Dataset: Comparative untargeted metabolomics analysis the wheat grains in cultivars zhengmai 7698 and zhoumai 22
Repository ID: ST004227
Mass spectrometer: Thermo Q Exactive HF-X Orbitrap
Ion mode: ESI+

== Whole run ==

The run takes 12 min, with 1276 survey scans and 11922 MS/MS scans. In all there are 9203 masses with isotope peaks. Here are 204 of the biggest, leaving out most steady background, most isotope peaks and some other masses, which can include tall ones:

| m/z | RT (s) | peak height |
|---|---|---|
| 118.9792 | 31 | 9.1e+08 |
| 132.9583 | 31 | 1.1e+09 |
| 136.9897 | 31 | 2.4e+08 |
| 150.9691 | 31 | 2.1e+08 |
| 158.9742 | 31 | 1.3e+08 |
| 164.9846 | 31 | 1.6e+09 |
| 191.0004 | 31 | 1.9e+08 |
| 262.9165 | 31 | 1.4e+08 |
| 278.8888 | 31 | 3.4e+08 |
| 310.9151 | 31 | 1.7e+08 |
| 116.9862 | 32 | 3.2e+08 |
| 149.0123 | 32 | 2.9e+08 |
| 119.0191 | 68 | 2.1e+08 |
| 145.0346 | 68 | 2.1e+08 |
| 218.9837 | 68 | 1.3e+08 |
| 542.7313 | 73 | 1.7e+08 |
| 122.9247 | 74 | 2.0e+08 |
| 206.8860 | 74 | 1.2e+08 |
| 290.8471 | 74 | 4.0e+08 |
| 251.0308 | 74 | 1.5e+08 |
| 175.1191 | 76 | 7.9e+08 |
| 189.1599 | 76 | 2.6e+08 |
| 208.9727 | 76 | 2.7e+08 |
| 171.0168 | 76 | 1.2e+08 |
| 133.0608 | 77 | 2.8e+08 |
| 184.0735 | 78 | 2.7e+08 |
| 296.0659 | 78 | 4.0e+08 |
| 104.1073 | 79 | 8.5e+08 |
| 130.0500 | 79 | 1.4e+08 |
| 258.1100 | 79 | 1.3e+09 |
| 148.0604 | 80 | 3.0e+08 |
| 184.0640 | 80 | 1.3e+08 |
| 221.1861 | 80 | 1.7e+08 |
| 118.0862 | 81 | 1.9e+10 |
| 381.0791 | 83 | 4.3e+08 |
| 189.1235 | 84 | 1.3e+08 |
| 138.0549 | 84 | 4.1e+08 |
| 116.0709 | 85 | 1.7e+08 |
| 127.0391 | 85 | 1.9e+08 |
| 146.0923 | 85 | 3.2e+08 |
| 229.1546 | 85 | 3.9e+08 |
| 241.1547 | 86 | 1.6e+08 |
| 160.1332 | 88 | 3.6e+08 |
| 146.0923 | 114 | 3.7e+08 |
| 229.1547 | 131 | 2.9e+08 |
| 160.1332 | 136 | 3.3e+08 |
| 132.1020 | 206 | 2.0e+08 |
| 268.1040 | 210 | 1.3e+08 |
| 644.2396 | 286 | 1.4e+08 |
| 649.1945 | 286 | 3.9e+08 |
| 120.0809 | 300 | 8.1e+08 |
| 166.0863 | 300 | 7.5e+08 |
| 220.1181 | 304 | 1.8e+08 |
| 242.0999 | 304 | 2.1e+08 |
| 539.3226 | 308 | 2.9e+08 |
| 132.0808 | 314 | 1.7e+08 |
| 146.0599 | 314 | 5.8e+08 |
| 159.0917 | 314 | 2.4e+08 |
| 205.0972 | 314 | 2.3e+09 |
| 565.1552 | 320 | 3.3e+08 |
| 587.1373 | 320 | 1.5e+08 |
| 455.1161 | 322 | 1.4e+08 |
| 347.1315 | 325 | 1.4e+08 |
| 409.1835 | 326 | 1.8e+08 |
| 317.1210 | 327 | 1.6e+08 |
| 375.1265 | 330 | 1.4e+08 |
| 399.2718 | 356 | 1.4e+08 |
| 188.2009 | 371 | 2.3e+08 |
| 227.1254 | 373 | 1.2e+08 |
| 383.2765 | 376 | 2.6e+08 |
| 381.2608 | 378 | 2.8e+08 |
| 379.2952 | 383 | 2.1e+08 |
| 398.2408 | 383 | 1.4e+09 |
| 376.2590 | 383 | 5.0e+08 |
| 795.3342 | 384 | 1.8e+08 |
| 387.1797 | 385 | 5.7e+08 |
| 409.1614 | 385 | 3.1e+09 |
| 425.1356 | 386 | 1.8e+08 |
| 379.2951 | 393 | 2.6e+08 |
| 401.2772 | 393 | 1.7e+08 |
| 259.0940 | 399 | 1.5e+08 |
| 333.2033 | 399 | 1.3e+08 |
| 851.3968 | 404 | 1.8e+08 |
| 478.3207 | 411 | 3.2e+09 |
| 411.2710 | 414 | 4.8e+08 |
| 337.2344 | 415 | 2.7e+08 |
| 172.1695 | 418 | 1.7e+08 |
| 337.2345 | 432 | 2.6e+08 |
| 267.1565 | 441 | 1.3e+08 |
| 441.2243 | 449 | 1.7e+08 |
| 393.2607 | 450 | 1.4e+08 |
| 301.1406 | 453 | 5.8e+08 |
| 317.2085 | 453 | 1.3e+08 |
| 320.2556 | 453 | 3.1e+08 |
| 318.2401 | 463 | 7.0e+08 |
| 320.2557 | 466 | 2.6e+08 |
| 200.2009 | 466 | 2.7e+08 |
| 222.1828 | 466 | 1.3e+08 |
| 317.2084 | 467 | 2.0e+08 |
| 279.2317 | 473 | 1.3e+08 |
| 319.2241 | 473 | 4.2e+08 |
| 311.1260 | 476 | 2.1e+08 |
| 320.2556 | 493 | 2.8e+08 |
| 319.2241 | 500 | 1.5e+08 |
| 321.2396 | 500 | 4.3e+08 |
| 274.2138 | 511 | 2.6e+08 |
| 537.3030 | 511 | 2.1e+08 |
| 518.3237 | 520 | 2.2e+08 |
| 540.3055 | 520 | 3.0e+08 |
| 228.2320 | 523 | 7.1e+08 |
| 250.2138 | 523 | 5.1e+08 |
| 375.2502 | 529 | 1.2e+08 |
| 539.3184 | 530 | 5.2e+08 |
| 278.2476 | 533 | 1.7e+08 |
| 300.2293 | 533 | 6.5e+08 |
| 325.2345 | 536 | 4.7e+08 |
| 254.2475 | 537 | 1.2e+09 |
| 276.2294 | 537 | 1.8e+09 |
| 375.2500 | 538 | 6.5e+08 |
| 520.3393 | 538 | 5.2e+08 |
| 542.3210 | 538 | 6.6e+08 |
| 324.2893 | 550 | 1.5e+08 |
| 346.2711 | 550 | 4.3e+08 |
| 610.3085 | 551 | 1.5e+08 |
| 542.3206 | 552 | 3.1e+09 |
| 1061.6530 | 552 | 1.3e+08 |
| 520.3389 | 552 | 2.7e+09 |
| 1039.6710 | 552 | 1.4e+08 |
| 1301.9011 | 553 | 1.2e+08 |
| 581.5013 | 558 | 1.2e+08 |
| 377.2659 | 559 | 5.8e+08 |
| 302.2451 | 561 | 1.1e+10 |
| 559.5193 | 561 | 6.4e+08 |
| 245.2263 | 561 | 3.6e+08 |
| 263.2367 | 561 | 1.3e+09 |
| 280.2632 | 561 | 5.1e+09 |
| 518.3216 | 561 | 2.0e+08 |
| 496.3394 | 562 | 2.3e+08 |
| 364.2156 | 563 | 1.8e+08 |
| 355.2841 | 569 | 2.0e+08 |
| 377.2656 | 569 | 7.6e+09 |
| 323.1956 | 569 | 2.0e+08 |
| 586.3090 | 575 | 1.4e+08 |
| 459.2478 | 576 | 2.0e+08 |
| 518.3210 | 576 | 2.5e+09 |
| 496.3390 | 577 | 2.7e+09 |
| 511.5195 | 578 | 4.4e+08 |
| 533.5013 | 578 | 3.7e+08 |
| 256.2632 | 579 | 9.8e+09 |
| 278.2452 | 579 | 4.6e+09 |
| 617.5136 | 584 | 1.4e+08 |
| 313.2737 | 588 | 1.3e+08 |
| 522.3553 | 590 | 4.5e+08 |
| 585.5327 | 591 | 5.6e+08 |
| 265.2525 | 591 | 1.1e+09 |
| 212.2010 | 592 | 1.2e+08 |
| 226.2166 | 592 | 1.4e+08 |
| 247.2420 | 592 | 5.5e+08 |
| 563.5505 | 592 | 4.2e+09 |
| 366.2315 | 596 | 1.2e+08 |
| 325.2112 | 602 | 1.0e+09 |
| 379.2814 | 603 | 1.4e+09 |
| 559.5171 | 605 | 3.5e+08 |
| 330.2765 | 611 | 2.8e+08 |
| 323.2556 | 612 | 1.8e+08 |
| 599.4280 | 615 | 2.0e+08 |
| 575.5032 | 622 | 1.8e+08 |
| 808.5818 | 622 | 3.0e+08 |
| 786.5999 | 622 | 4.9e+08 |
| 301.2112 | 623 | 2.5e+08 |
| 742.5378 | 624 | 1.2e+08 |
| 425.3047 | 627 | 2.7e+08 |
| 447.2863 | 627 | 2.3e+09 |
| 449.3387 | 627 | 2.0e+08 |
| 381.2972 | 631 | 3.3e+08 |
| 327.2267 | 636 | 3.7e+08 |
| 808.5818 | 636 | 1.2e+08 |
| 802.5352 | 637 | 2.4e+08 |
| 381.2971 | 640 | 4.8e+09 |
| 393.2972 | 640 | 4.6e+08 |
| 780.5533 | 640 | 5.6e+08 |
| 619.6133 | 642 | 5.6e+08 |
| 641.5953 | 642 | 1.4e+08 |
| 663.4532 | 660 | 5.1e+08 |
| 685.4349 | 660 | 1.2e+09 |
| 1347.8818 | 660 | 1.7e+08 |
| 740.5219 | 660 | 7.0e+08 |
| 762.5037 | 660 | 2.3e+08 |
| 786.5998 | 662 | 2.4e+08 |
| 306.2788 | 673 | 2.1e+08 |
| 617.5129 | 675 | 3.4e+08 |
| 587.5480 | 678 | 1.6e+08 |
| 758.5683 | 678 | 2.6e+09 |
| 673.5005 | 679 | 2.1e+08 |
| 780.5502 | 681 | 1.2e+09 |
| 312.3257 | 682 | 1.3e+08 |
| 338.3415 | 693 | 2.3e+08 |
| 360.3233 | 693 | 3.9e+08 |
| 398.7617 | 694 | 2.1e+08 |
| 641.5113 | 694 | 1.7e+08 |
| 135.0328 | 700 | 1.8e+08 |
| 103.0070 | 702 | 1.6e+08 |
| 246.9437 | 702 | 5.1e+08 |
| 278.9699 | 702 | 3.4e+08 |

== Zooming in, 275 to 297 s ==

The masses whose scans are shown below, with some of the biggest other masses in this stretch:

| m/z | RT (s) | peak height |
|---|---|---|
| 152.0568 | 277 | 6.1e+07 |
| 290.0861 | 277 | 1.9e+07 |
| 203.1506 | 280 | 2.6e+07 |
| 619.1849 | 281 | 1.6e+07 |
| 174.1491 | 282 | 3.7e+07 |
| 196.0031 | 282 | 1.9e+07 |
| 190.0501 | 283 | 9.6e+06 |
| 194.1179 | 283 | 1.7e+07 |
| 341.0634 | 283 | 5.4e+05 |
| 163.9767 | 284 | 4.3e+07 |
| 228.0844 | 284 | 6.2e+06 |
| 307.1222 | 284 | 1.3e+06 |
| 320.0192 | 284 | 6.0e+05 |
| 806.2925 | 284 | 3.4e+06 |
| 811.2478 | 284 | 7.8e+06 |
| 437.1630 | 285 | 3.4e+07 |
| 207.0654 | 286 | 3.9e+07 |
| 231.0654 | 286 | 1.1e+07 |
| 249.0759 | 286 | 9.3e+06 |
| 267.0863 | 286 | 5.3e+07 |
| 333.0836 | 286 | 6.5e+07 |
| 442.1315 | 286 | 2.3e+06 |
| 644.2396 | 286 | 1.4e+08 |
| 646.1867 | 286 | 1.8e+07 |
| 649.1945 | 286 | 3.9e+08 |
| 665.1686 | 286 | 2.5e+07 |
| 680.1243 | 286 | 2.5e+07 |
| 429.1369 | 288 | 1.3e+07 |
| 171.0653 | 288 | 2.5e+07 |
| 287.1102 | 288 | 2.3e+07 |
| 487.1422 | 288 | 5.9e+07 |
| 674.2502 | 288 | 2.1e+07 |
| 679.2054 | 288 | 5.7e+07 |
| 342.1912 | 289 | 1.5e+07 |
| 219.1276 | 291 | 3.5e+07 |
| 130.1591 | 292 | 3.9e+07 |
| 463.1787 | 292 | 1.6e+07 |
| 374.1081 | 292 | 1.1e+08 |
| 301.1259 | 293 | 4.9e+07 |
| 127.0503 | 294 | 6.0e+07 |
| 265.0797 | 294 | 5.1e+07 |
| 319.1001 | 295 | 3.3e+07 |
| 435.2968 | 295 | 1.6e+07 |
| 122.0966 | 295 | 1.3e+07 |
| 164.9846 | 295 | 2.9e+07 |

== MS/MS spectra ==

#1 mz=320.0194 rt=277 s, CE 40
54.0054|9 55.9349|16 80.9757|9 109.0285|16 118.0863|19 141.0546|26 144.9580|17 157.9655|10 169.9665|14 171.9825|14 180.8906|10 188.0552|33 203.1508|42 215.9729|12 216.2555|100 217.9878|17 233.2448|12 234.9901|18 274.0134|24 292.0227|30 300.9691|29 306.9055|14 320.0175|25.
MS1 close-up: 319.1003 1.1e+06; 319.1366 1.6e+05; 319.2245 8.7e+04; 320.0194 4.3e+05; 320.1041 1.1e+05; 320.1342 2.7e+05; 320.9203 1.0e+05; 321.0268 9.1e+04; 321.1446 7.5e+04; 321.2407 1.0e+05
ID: By mass alone: 118.0863 C5H12NO2+, 109.0285 C6H5O2+.

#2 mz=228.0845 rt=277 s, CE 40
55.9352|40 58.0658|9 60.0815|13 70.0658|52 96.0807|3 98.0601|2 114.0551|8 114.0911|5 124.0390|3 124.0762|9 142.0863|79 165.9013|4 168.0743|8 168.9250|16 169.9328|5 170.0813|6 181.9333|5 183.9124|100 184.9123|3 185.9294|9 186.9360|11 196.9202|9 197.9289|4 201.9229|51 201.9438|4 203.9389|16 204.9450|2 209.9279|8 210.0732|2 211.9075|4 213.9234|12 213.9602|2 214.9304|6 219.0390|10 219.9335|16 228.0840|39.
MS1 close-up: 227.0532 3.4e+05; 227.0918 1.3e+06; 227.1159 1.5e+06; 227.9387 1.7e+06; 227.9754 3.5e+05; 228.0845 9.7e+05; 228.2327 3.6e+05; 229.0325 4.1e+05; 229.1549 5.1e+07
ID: By mass alone: 114.0551 C5H8NO2+, 70.0658 C4H8N+, 60.0815 C3H10N+, 58.0658 C3H8N+. The spectrum may be mixed.

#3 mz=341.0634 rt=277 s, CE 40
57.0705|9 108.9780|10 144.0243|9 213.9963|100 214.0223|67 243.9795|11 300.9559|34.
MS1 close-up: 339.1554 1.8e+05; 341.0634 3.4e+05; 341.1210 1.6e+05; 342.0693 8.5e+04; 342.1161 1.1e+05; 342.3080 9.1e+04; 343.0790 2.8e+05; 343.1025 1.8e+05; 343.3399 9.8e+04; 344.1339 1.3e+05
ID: Tentative composition C13H18KO8+. This ion alone may not settle the call. Much of the strong signal is not assigned to this ion.

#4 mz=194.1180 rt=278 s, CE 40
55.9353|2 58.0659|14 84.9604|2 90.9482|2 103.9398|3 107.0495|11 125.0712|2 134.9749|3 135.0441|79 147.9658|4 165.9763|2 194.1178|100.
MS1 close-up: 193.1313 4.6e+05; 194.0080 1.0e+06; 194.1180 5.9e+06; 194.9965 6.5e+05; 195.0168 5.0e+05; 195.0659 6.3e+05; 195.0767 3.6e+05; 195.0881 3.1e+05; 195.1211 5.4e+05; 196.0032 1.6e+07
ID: Tentative composition C11H16NO2+. The call may need more than this one scan.
Assigned peaks: 58.0659 = C3H8N+ loss of C8H8O2; 107.0495 = C7H7O+ loss of C4H9NO; 135.0441 = C8H7O2+ loss of C3H9N; 194.1178 = precursor

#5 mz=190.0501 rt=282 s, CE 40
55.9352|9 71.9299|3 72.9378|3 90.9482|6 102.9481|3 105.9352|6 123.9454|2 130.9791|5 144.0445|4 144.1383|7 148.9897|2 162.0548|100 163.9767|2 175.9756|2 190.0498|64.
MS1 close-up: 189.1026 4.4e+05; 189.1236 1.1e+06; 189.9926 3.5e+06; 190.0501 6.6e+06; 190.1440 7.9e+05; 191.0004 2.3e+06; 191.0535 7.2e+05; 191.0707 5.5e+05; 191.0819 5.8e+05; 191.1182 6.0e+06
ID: Composition C10H8NO3+; not identified further. A better scan would help confirm this.
Candidates for C10H7NO3 [M+H]+, with the chance of each: Kynurenic acid, O=C(O)c1cc(=O)c2ccccc2[nH]1, p=23%; 8-hydroxy-2-quinolinecarboxylic acid, O=C(O)c1ccc2cccc(O)c2n1, p=7%; (4-oxo-1H-quinolin-2-yl) formate, O=COc1cc(=O)c2ccccc2[nH]1, p=3%; other, p=67%
Assigned peaks: 162.0548 = C9H8NO2+ loss of CO; 190.0498 = precursor

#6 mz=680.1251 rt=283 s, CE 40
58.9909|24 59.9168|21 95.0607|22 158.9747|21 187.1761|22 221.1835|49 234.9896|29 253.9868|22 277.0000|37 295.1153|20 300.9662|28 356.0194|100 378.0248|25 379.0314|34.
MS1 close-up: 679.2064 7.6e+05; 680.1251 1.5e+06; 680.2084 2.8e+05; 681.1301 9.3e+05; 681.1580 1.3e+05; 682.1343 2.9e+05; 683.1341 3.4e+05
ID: Losses from the precursor: C12H20O10 to 356.0194. By mass alone: 95.0607 C5H7N2+.

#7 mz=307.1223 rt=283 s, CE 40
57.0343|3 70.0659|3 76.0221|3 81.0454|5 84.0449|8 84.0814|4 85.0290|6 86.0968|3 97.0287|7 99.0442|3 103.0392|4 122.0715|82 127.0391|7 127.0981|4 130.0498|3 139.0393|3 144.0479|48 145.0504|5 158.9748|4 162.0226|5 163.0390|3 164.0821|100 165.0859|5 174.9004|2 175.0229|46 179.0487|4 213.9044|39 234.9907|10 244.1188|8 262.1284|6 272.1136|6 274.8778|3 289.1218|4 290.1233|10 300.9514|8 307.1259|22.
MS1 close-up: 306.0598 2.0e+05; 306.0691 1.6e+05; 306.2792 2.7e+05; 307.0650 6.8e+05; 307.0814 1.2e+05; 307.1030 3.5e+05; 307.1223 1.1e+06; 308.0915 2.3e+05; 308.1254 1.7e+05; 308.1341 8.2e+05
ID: Tentative composition C14H19N4O2S+. The spectrum may be mixed.
Candidates for C14H19N4O2S [M]+, with the chance of each: CC(=O)OCCc1sc[n+](Cc2cnc(C)nc2N)c1C, p=10%; CC(=O)Nc1ccc(C[n+]2csc(CCO)c2C)c(N)n1, p=4%; other, p=86%
Assigned peaks: 81.0454 = C4H5N2+; 84.0449 = C4H6NO+; 85.0290 = C4H5O2+; 97.0287 = C5H5O2+; 122.0715 = C6H8N3+ loss of C8H11NO2S; 144.0479 = C6H10NOS+ loss of C8H9N3O; 164.0821 = C8H10N3O+ loss of C6H9NOS; 307.1259 = precursor

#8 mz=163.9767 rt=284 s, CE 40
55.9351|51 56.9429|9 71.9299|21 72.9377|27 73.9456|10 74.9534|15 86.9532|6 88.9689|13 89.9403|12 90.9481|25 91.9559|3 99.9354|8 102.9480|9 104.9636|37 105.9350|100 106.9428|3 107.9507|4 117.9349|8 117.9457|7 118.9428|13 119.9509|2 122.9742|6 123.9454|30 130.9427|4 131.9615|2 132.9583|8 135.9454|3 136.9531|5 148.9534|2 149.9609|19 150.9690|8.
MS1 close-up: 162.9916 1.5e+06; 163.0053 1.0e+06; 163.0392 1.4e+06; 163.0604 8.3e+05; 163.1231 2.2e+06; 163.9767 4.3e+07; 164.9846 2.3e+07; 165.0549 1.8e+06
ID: Likely inorganic or metal-containing ion.

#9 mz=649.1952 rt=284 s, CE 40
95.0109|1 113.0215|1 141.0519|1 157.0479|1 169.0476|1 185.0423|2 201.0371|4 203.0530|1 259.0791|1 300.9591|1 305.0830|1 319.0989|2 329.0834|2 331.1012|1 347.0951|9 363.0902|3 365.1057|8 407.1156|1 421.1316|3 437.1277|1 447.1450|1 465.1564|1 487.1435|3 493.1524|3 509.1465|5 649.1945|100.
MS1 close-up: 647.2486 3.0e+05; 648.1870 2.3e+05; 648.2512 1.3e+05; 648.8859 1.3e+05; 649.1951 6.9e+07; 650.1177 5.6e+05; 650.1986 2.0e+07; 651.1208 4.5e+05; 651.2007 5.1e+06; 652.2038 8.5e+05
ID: Tentatively COc1cc(OC2OC(COC3OC(COC4OC(CO)C(O)C(O)C4O)C(O)C(O)C3O)C(O)C(O)C2O)ccc1O or a related isomer (C25H38O18, [M+Na]+).
Assigned peaks: 95.0109 = C3H4NaO2+; 113.0215 = C3H6NaO3+; 141.0519 = C5H10NaO3+; 157.0479 = C5H10NaO4+; 169.0476 = C6H10NaO4+; 185.0423 = C6H10NaO5+; 201.0371 = C6H10NaO6+; 203.0530 = C6H12NaO6+; 259.0791 = C9H16NaO7+; 305.0830 = C19H13O4+; 331.1012 = C12H20NaO9+; 347.0951 = C12H20NaO10+; 363.0902 = C12H20NaO11+; 365.1057 = C12H22NaO11+; 407.1156 = C14H24NaO12+; 421.1316 = C15H26NaO12+; 437.1277 = C15H26NaO13+; 487.1435 = C19H28NaO13+ loss of C6H10O5; 493.1524 = C18H30NaO14+ loss of C7H8O4; 649.1945 = precursor

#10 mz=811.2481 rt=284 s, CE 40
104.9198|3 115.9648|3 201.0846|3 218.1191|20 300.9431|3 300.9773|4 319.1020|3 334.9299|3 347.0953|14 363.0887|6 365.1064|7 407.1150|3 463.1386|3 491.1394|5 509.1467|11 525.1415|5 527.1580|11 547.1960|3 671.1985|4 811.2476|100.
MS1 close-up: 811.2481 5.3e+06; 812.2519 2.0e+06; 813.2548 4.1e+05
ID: Tentative composition C31H48NaO23+. This ion alone may not settle the call.

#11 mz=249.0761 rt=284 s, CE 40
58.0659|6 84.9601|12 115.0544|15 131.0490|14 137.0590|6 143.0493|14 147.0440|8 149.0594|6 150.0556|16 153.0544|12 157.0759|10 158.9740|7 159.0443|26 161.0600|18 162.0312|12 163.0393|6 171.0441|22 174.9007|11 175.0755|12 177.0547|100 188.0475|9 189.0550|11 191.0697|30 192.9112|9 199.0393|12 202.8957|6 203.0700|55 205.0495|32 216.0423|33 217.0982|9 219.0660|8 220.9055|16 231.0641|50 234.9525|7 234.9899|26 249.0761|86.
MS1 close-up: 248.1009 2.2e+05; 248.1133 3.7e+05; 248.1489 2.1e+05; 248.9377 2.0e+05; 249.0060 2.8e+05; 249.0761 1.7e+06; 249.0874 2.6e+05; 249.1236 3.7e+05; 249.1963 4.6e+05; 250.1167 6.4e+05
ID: Composition C13H13O5+; not identified further.
Assigned peaks: 115.0544 = C9H7+ loss of C4H6O5; 131.0490 = C9H7O+ loss of C4H6O4; 143.0493 = C10H7O+ loss of C3H6O4; 147.0440 = C9H7O2+ loss of C4H6O3; 149.0594 = C9H9O2+ loss of C4H4O3; 153.0544 = C8H9O3+ loss of C5H4O2; 159.0443 = C10H7O2+ loss of C3H6O3; 161.0600 = C10H9O2+ loss of C3H4O3; 162.0312 = C9H6O3+•; 163.0393 = C9H7O3+ loss of C4H6O2; 171.0441 = C11H7O2+ loss of C2H6O3; 175.0755 = C11H11O2+ loss of C2H2O3; 177.0547 = C10H9O3+ loss of C3H4O2; 189.0550 = C11H9O3+ loss of C2H4O2; 199.0393 = C12H7O3+; 203.0700 = C12H11O3+ loss of CH2O2; 205.0495 = C11H9O4+ loss of C2H4O; 216.0423 = C12H8O4+•; 219.0660 = C12H11O4+ loss of CH2O; 249.0761 = precursor

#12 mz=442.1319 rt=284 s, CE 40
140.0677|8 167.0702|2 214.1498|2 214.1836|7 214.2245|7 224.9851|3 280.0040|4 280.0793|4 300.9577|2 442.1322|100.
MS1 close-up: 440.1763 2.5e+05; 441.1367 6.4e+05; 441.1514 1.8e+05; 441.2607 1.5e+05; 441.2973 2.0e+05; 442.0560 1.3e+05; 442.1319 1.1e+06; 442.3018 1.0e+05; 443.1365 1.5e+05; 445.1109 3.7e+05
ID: C17H25NNaO11+; most likely C17H25NO11 as [M+Na]+. No structure assigned. Likely class: Fatty Acyls. This ion alone may not settle the call.
Assigned peaks: 140.0677 = C5H11NNaO2+; 167.0702 = C9H11O3+; 280.0793 = C11H15NNaO6+ loss of C6H10O5; 442.1322 = precursor

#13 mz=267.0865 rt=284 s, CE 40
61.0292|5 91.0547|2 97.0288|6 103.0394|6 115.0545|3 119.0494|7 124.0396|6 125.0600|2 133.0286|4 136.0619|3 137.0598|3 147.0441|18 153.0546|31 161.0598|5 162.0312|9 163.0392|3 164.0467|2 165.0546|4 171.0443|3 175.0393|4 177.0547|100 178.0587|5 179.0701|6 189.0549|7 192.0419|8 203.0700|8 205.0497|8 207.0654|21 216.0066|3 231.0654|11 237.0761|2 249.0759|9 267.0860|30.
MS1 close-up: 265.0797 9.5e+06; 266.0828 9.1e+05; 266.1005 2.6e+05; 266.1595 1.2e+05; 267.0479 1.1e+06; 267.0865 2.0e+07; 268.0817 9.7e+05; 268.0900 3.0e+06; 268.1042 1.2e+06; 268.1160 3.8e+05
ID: Composition C13H15O6+; not identified further.
Assigned peaks: 61.0292 = C2H5O2+; 97.0288 = C5H5O2+ loss of C8H10O4; 103.0394 = C4H7O3+ loss of C9H8O3; 119.0494 = C8H7O+ loss of C5H8O5; 147.0441 = C9H7O2+ loss of C4H8O4; 153.0546 = C8H9O3+ loss of C5H6O3; 161.0598 = C10H9O2+ loss of C3H6O4; 165.0546 = C9H9O3+ loss of C4H6O3; 177.0547 = C10H9O3+ loss of C3H6O3; 179.0701 = C10H11O3+ loss of C3H4O3; 189.0549 = C11H9O3+ loss of C2H6O3; 203.0700 = C12H11O3+ loss of CH2O2 + H2O; 205.0497 = C11H9O4+ loss of C2H6O2; 207.0654 = C11H11O4+ loss of C2H4O2; 231.0654 = C13H11O4+ loss of 2 H2O; 249.0759 = C13H13O5+ loss of H2O; 267.0860 = precursor

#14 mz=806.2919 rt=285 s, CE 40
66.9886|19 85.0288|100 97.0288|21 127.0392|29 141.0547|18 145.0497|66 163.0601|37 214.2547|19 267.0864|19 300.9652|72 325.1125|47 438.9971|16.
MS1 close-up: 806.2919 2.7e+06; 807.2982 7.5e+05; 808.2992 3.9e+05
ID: C31H52NO23+; most likely C31H48O23 as [M+NH4]+. No structure assigned.
Candidates for C31H48O23 [M+NH4]+, with the chance of each: COc1cc(OC2OC(COC3OC(COC4OC(COC5OC(CO)C(O)C(O)C5O)C(O)C(O)C4O)C(O)C(O)C3O)C(O)C(O)C2O)ccc1O, p=11%; other, p=89%
Assigned peaks: 85.0288 = C4H5O2+; 97.0288 = C5H5O2+; 127.0392 = C6H7O3+; 141.0547 = C7H9O3+; 145.0497 = C6H9O4+; 163.0601 = C6H11O5+; 267.0864 = C13H15O6+; 325.1125 = C12H21O10+

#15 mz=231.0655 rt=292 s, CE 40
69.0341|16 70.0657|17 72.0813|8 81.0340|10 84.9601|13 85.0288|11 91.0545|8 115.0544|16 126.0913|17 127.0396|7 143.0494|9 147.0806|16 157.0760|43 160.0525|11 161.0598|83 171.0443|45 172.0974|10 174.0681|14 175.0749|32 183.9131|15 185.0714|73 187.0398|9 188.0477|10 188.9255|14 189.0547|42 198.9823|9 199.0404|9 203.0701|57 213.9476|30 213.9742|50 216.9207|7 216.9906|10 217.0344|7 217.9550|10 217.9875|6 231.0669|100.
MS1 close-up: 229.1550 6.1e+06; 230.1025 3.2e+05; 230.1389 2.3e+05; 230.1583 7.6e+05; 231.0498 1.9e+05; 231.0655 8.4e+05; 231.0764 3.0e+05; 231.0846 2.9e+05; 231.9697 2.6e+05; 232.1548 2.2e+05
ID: Comes out with scan 13, which has this ion among its fragments, so it may be a piece broken off in the ion source. Without that clue: Losses from the precursor: CO to 203.0701, C2H2O to 189.0547, C2H4O2 to 171.0443. By mass alone: 157.0760 C10H9N2+, 115.0544 C9H7+, 91.0545 C7H7+, 85.0288 C4H5O2+, 81.0340 C5H5O+, 72.0813 C4H10N+, 70.0657 C4H8N+, 69.0341 C4H5O+. The spectrum may be mixed.

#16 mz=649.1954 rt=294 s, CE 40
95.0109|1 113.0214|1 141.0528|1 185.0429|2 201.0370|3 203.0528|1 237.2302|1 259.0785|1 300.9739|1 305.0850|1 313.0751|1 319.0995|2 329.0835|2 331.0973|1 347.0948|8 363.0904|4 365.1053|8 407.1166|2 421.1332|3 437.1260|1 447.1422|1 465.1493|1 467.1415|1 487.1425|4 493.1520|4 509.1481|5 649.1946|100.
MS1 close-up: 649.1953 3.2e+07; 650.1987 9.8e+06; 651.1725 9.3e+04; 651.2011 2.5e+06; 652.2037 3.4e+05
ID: Tentatively COc1cc(OC2OC(COC3OC(COC4OC(CO)C(O)C(O)C4O)C(O)C(O)C3O)C(O)C(O)C2O)ccc1O or a related isomer (C25H38O18, [M+Na]+).
Assigned peaks: 95.0109 = C3H4NaO2+; 113.0214 = C3H6NaO3+; 141.0528 = C5H10NaO3+; 185.0429 = C6H10NaO5+; 201.0370 = C6H10NaO6+; 203.0528 = C6H12NaO6+; 259.0785 = C9H16NaO7+; 305.0850 = C10H18NaO9+; 313.0751 = C8H18NaO11+; 331.0973 = C21H15O4+; 347.0948 = C12H20NaO10+; 363.0904 = C12H20NaO11+; 365.1053 = C12H22NaO11+; 407.1166 = C14H24NaO12+; 421.1332 = C15H26NaO12+; 437.1260 = C15H26NaO13+; 467.1415 = C18H27O14+ loss of C7H11NaO4; 487.1425 = C19H28NaO13+ loss of C6H10O5; 509.1481 = C18H30NaO15+ loss of C7H8O3; 649.1946 = precursor

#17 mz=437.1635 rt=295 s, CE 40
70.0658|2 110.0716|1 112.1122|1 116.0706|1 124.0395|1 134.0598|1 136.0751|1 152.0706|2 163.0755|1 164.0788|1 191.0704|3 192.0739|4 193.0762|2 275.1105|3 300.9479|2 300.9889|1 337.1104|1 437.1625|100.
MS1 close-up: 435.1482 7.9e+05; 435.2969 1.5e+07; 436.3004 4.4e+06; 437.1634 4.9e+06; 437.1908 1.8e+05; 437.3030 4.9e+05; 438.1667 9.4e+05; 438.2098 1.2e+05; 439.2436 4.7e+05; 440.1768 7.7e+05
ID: Losses from the precursor: C6H10O5 to 275.1105. By mass alone: 124.0395 C6H6NO2+, 116.0706 C5H10NO2+, 112.1122 C7H14N+, 110.0716 C5H8N3+, 70.0658 C4H8N+.

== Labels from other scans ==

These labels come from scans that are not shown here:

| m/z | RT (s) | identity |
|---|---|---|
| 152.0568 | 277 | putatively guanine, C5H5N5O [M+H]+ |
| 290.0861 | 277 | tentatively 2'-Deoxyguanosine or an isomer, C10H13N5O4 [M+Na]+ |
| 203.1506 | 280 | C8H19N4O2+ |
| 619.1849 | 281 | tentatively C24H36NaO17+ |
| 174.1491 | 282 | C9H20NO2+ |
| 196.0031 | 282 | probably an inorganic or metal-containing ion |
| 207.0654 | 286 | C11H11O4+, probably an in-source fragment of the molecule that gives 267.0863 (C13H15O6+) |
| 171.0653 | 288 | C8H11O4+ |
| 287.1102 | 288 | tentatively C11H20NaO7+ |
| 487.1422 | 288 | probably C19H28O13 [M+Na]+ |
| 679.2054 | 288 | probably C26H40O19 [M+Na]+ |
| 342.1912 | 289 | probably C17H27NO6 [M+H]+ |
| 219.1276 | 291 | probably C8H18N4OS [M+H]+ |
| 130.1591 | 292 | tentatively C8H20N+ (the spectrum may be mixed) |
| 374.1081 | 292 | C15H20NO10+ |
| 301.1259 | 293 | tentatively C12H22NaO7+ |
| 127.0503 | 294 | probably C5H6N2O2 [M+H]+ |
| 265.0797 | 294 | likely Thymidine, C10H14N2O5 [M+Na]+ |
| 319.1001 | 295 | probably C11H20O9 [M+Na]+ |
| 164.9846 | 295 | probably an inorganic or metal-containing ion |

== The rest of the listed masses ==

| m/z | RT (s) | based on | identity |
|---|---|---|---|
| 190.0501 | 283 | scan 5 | probably C10H8NO3+ |
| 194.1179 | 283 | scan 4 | tentatively C11H16NO2+ |
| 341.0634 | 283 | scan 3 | tentatively C13H18KO8+ (the spectrum may be mixed) |
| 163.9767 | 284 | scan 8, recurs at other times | probably an inorganic or metal-containing ion (perhaps background, or a peak's tail) |
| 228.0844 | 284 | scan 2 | not assigned |
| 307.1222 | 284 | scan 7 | tentatively C14H19N4O2S+ (the spectrum may be mixed) |
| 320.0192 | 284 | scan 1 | not assigned |
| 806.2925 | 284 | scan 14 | probably C31H48O23 [M+NH4]+ |
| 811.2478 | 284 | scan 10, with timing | probably [M+Na]+ of the molecule that gives 806.2925 (C31H48O23) |
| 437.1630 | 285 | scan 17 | not assigned |
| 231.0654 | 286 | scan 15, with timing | probably an in-source fragment of the molecule that gives 267.0863 (C13H15O6+) |
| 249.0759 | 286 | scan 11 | C13H13O5+ |
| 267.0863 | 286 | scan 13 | C13H15O6+ |
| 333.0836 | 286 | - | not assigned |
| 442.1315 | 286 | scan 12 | probably C17H25NO11 [M+Na]+ |
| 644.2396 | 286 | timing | probably [M+NH4]+ of the molecule that gives 649.1945 (C25H38O18) |
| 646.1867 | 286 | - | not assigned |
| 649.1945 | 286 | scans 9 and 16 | tentatively COc1cc(OC2OC(COC3OC(COC4OC(CO)C(O)C(O)C4O)C(O)C(O)C3O)C(O)C(O)C2O)ccc1O or an isomer, C25H38O18 [M+Na]+ |
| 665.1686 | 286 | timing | probably [M+K]+ of the molecule that gives 649.1945 (C25H38O18) |
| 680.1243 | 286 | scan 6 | not assigned |
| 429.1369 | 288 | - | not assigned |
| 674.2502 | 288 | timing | probably [M+NH4]+ of the molecule that gives 679.2054 (C26H40O19) |
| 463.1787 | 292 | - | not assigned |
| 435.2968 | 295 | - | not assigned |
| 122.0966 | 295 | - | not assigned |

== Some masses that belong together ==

- At 284 s, 2 masses probably come from one molecule, C31H48O23: 806.2925 [M+NH4]+ and 811.2478 [M+Na]+.
- At 286 s, 3 masses probably come from one molecule, tentatively COc1cc(OC2OC(COC3OC(COC4OC(CO)C(O)C(O)C4O)C(O)C(O)C3O)C(O)C(O)C2O)ccc1O or an isomer (C25H38O18): 649.1945 [M+Na]+, 644.2396 [M+NH4]+ and 665.1686 [M+K]+.
- At 288 s, 2 masses probably come from one molecule, C26H40O19: 679.2054 [M+Na]+ and 674.2502 [M+NH4]+.